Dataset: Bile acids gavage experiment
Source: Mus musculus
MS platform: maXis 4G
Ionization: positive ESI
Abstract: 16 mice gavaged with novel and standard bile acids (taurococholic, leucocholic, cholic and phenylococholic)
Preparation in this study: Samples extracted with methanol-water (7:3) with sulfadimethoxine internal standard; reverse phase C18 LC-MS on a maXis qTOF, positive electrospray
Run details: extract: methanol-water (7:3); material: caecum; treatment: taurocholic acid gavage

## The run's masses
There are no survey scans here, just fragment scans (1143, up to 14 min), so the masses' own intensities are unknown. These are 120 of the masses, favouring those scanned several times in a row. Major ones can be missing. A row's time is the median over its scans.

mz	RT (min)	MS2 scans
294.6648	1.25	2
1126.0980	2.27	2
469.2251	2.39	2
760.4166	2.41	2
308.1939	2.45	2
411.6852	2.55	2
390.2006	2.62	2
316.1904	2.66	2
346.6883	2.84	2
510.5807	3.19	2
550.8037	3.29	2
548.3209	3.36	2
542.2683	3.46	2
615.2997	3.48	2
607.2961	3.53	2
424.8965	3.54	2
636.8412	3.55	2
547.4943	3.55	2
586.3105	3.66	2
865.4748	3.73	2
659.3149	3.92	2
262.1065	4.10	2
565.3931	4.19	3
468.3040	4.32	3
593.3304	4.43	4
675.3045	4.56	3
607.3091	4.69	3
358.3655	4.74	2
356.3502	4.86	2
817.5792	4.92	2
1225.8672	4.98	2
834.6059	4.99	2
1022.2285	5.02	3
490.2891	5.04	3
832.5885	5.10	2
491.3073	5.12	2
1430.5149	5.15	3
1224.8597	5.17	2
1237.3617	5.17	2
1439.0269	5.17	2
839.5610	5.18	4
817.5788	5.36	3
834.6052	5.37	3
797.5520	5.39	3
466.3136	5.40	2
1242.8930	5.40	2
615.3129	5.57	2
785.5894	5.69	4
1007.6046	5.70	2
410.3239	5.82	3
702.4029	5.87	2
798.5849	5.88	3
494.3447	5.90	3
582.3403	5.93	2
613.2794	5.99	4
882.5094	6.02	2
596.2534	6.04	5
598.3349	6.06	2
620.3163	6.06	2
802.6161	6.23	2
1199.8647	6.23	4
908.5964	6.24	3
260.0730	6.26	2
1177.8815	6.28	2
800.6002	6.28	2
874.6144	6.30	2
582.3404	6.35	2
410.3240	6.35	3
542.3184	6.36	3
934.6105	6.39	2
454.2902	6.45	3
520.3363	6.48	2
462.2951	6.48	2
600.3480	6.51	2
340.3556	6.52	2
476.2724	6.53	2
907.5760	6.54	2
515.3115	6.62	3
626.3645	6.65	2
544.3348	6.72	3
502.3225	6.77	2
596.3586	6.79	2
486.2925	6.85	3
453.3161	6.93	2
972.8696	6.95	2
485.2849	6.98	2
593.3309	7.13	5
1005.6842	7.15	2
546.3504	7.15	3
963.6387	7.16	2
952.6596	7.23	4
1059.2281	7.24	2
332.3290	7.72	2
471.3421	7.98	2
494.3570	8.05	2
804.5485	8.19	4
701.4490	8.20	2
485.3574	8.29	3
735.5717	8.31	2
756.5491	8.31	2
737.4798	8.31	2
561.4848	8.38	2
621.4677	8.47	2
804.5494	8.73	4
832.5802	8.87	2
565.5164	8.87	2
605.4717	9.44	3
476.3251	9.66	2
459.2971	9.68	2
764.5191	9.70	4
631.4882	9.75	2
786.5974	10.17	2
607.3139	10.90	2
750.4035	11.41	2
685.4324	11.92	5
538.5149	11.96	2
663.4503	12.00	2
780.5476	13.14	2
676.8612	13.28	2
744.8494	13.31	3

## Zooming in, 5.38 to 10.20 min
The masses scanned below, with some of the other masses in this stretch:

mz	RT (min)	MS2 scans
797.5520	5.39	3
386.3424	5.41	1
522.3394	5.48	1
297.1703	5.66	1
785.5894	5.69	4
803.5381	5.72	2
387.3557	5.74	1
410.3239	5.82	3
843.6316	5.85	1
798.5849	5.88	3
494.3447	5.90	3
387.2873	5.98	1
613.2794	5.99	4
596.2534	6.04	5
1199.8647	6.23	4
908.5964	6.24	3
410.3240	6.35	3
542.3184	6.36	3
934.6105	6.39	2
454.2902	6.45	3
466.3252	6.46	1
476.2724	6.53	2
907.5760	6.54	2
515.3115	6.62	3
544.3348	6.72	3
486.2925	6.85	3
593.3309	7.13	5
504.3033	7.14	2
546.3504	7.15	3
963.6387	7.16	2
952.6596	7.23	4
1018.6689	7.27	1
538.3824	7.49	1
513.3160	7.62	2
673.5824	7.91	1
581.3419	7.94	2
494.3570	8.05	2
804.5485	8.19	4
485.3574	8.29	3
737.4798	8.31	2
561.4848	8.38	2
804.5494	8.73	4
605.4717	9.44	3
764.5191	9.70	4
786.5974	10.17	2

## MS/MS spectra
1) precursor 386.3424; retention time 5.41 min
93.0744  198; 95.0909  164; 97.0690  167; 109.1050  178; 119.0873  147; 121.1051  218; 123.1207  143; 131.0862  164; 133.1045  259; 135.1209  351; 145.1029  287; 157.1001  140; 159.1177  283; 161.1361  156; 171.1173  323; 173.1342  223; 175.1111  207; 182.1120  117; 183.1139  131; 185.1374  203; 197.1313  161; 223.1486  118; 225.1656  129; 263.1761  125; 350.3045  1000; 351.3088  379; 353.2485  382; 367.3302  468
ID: Small ions: 171.1173 C13H15+, 159.1177 C12H15+, 131.0862 C10H11+.

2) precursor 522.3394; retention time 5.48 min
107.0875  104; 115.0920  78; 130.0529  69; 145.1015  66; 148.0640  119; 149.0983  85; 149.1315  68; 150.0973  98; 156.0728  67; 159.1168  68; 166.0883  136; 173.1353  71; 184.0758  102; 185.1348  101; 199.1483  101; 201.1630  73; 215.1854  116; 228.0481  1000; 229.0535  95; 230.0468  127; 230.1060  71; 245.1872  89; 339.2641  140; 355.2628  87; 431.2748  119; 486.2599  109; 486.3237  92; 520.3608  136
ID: Tentative composition C29H48NO7+. This spectrum alone may not be enough to confirm it.

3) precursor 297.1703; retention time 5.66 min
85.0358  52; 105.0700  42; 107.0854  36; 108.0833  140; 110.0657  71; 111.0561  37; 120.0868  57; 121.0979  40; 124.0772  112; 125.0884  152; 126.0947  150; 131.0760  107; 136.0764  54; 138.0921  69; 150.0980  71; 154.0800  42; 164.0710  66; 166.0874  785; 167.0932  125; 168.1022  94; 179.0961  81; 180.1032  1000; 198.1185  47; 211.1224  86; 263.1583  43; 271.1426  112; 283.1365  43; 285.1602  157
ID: Small ions: 138.0921 C8H12NO+, 136.0764 C8H10NO+.

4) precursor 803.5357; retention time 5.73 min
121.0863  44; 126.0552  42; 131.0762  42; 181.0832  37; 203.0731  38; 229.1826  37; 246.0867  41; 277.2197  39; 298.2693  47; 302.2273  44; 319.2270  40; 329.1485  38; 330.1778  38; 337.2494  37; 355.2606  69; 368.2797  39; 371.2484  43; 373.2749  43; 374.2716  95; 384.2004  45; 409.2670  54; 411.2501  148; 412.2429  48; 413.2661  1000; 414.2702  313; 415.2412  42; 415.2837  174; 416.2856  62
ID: Tentative composition C48H76NaO8+. This scan alone may not settle the call.
Peaks: 413.2661 = C24H38NaO4+; 411.2501 = C24H36NaO4+; 373.2749 = C24H37O3+; 355.2606 = C22H36NaO2+; 319.2270 = C20H31O3+; 121.0863 = C5H13O3+

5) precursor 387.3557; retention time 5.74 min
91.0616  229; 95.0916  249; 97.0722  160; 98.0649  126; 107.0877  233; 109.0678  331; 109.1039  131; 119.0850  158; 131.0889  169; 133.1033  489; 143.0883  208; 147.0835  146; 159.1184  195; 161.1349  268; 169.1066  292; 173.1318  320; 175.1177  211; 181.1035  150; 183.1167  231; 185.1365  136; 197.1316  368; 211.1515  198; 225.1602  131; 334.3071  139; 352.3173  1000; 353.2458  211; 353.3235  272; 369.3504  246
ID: Tentative composition C22H47N2O3+. This scan alone may not settle the call. Some main peaks are unassigned, so the spectrum may be mixed.

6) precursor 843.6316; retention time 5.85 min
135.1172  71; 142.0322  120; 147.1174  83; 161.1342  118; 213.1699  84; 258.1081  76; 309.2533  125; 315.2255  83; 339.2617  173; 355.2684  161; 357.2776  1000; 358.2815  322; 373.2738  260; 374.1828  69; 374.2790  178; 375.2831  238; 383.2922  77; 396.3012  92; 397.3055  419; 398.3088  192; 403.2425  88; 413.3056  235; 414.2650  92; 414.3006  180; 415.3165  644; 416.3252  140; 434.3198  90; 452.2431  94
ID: Small ions: 147.1174 C11H15+, 135.1172 C10H15+.

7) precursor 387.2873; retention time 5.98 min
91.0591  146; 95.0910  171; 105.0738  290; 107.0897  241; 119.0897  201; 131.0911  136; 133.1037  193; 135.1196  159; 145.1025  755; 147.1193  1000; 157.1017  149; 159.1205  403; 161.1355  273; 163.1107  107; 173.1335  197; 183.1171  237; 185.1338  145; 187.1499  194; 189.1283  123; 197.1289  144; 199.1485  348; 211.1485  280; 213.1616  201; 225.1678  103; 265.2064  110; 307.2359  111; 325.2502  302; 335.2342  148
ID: Composition C25H39O3+; not identified further. This scan alone may not settle the call. Some main peaks are unassigned, so the spectrum may be mixed.

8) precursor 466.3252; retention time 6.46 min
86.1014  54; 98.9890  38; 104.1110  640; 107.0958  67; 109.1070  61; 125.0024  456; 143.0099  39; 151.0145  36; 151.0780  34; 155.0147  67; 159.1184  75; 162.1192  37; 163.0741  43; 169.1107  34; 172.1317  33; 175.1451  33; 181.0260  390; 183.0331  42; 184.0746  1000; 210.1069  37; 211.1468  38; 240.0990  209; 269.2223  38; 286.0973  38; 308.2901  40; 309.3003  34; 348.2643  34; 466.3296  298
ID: Composition C23H49NO6P+; not identified further. This scan alone may not settle the call.

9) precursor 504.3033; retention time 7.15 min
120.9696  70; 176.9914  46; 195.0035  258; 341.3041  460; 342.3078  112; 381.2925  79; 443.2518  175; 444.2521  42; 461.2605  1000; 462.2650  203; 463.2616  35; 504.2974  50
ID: C23H48NO7P, seen as [M+Na]+: LPE 18:0.
Peaks: 341.3041 = C21H41O3+; 195.0035 = C3H9NaO6P+; 120.9696 = C2H2O4P+

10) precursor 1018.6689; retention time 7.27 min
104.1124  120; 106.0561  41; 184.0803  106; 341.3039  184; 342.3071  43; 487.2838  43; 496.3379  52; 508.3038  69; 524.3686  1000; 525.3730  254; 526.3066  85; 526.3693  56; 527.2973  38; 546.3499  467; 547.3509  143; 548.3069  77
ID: Tentative composition C55H98NNaO12P+. This ion alone may not settle the call. Some main peaks are unassigned, so the spectrum may be mixed.

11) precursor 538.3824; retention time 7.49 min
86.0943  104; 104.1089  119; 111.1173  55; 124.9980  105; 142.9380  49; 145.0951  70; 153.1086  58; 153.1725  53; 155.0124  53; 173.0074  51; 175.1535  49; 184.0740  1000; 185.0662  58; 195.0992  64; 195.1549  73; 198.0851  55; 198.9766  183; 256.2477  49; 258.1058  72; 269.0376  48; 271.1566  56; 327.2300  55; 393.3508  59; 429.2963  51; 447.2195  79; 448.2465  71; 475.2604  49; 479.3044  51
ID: Likely formula C27H56NO7P ([M+H]+, ion C27H57NO7P+).
Peaks: 429.2963 = C20H46O7P+; 393.3508 = C22H50O3P+; 327.2300 = C15H36O5P+; 184.0740 = C5H15NO4P+; 111.1173 = C8H15+

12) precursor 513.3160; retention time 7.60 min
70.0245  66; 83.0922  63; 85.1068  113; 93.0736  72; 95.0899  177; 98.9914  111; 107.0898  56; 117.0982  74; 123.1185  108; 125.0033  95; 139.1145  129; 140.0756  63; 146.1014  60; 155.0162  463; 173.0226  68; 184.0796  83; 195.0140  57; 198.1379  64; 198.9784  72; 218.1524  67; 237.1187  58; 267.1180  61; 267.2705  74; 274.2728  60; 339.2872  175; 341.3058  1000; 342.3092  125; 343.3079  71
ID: Tentatively the lipid LPG 18:0 (C24H49O9P, [M+H]+).

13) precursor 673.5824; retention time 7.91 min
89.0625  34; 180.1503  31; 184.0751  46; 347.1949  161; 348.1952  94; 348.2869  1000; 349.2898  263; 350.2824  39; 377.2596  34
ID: Composition C40H78N2NaO4+; not identified further.
Peaks: 348.2869 = C20H39NNaO2+

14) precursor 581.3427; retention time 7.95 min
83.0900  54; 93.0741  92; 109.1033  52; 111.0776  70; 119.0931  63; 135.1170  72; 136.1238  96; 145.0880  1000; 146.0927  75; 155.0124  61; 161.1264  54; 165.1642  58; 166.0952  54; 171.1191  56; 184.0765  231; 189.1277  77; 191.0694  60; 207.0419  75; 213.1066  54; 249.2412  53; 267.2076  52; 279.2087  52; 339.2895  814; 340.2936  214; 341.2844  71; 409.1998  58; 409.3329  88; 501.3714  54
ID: Tentative composition C28H54O10P+. This scan alone may not settle the call. Some main peaks are unassigned, so the spectrum may be mixed.

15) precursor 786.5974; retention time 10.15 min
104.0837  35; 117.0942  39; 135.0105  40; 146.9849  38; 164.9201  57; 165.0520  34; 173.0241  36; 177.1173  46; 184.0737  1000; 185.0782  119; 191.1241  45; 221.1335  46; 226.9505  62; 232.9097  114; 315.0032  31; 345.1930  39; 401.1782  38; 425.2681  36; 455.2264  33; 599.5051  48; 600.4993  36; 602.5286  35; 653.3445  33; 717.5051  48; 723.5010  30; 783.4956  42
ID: Composition C44H85NO8P+; not identified further. Likely class: Glycerophospholipids.
Peaks: 221.1335 = C17H17+; 184.0737 = C5H15NO4P+

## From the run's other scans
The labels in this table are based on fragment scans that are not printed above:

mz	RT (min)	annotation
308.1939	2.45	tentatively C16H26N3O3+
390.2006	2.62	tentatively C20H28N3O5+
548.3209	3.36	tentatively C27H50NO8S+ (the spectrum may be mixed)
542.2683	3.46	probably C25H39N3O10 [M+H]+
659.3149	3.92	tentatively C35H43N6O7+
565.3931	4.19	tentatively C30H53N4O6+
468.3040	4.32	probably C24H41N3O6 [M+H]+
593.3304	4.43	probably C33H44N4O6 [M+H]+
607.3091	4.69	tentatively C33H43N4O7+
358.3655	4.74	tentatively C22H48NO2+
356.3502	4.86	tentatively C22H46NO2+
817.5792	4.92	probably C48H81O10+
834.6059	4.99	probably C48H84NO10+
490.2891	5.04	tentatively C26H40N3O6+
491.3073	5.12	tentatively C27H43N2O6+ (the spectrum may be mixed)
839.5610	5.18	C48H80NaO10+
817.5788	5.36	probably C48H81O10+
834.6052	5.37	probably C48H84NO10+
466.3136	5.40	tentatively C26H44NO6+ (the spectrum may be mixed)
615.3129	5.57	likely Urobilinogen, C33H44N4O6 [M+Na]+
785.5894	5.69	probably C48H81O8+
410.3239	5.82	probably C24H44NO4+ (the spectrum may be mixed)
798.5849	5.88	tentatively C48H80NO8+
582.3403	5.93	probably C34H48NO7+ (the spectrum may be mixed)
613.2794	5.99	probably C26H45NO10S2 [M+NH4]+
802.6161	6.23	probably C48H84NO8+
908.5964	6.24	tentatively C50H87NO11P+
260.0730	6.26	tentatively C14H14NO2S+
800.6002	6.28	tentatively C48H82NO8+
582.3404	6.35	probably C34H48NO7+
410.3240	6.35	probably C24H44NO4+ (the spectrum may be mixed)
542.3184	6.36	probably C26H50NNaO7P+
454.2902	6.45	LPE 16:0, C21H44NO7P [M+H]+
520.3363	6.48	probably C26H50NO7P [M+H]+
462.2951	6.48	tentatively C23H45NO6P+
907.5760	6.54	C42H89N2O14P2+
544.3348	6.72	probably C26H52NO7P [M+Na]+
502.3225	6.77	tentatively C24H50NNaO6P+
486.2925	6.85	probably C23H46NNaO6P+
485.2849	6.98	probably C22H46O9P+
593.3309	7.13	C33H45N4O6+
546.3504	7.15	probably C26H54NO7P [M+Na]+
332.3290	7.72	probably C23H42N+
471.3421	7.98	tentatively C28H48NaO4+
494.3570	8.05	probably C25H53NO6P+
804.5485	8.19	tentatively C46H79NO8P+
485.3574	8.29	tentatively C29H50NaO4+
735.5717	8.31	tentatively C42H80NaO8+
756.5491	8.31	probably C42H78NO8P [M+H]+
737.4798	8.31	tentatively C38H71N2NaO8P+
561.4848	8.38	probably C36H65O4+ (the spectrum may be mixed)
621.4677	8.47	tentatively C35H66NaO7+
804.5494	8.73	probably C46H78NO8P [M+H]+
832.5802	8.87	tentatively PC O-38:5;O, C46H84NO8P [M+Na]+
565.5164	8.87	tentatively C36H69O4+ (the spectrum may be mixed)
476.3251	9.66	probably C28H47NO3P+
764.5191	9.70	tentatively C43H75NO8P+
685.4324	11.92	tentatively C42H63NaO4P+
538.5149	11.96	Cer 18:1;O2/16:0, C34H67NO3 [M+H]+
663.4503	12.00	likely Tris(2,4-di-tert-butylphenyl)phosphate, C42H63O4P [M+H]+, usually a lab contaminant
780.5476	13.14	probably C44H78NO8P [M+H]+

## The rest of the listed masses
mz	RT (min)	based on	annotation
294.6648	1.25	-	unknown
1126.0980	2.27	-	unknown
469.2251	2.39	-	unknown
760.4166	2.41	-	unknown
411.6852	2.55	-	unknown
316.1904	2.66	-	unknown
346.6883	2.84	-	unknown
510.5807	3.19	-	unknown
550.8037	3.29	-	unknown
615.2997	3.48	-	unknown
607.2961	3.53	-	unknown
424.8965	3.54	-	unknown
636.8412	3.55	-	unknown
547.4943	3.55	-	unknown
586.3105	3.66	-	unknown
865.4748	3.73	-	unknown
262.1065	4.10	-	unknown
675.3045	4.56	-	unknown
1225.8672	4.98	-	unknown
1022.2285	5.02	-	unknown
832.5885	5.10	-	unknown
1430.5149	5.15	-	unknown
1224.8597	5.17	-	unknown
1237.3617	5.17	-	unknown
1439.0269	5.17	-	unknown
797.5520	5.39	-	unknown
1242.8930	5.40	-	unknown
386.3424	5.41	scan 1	unknown
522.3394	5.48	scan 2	tentatively C29H48NO7+
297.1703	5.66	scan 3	unknown
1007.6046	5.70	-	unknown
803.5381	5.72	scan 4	tentatively C48H76NaO8+
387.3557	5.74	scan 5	tentatively C22H47N2O3+ (the spectrum may be mixed)
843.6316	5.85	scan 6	unknown
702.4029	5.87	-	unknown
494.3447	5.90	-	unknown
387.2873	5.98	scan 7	probably C25H39O3+ (the spectrum may be mixed)
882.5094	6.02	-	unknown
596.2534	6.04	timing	probably [M+H]+ of the molecule that gives 613.2794 (C26H45NO10S2)
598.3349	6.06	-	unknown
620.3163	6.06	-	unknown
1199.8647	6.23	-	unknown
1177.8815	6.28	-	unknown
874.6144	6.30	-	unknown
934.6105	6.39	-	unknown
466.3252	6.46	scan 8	probably C23H49NO6P+
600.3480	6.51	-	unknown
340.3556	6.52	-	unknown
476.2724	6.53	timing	probably [M+Na]+ of the molecule that gives 454.2902 (LPE 16:0)
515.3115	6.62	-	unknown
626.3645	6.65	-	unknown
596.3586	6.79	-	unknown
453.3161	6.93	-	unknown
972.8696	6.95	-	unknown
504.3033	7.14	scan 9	putatively LPE 18:0, C23H48NO7P [M+Na]+
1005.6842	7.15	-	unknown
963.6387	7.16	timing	probably [2M+H]+ of the molecule that gives 504.3033 (putatively LPE 18:0)
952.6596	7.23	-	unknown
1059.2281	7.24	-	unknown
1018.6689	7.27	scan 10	tentatively C55H98NNaO12P+ (the spectrum may be mixed)
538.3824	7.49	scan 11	probably C27H56NO7P [M+H]+
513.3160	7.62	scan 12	tentatively LPG 18:0, C24H49O9P [M+H]+
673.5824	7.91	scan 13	C40H78N2NaO4+
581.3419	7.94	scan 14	tentatively C28H54O10P+ (the spectrum may be mixed)
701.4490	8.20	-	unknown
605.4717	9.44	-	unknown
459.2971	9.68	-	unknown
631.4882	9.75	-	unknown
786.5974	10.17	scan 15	C44H85NO8P+
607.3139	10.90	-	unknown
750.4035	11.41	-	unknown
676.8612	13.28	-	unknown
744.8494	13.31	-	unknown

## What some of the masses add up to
- At 5.99 min, 2 masses probably come from one molecule, C26H45NO10S2: 613.2794 [M+NH4]+ and 596.2534 [M+H]+.
- At 6.45 min, 2 masses probably come from one molecule, LPE 16:0 (C21H44NO7P): 454.2902 [M+H]+ and 476.2724 [M+Na]+.
- At 7.14 min, 2 masses probably come from one molecule, putatively LPE 18:0 (C23H48NO7P): 504.3033 [M+Na]+ and 963.6387 [2M+H]+.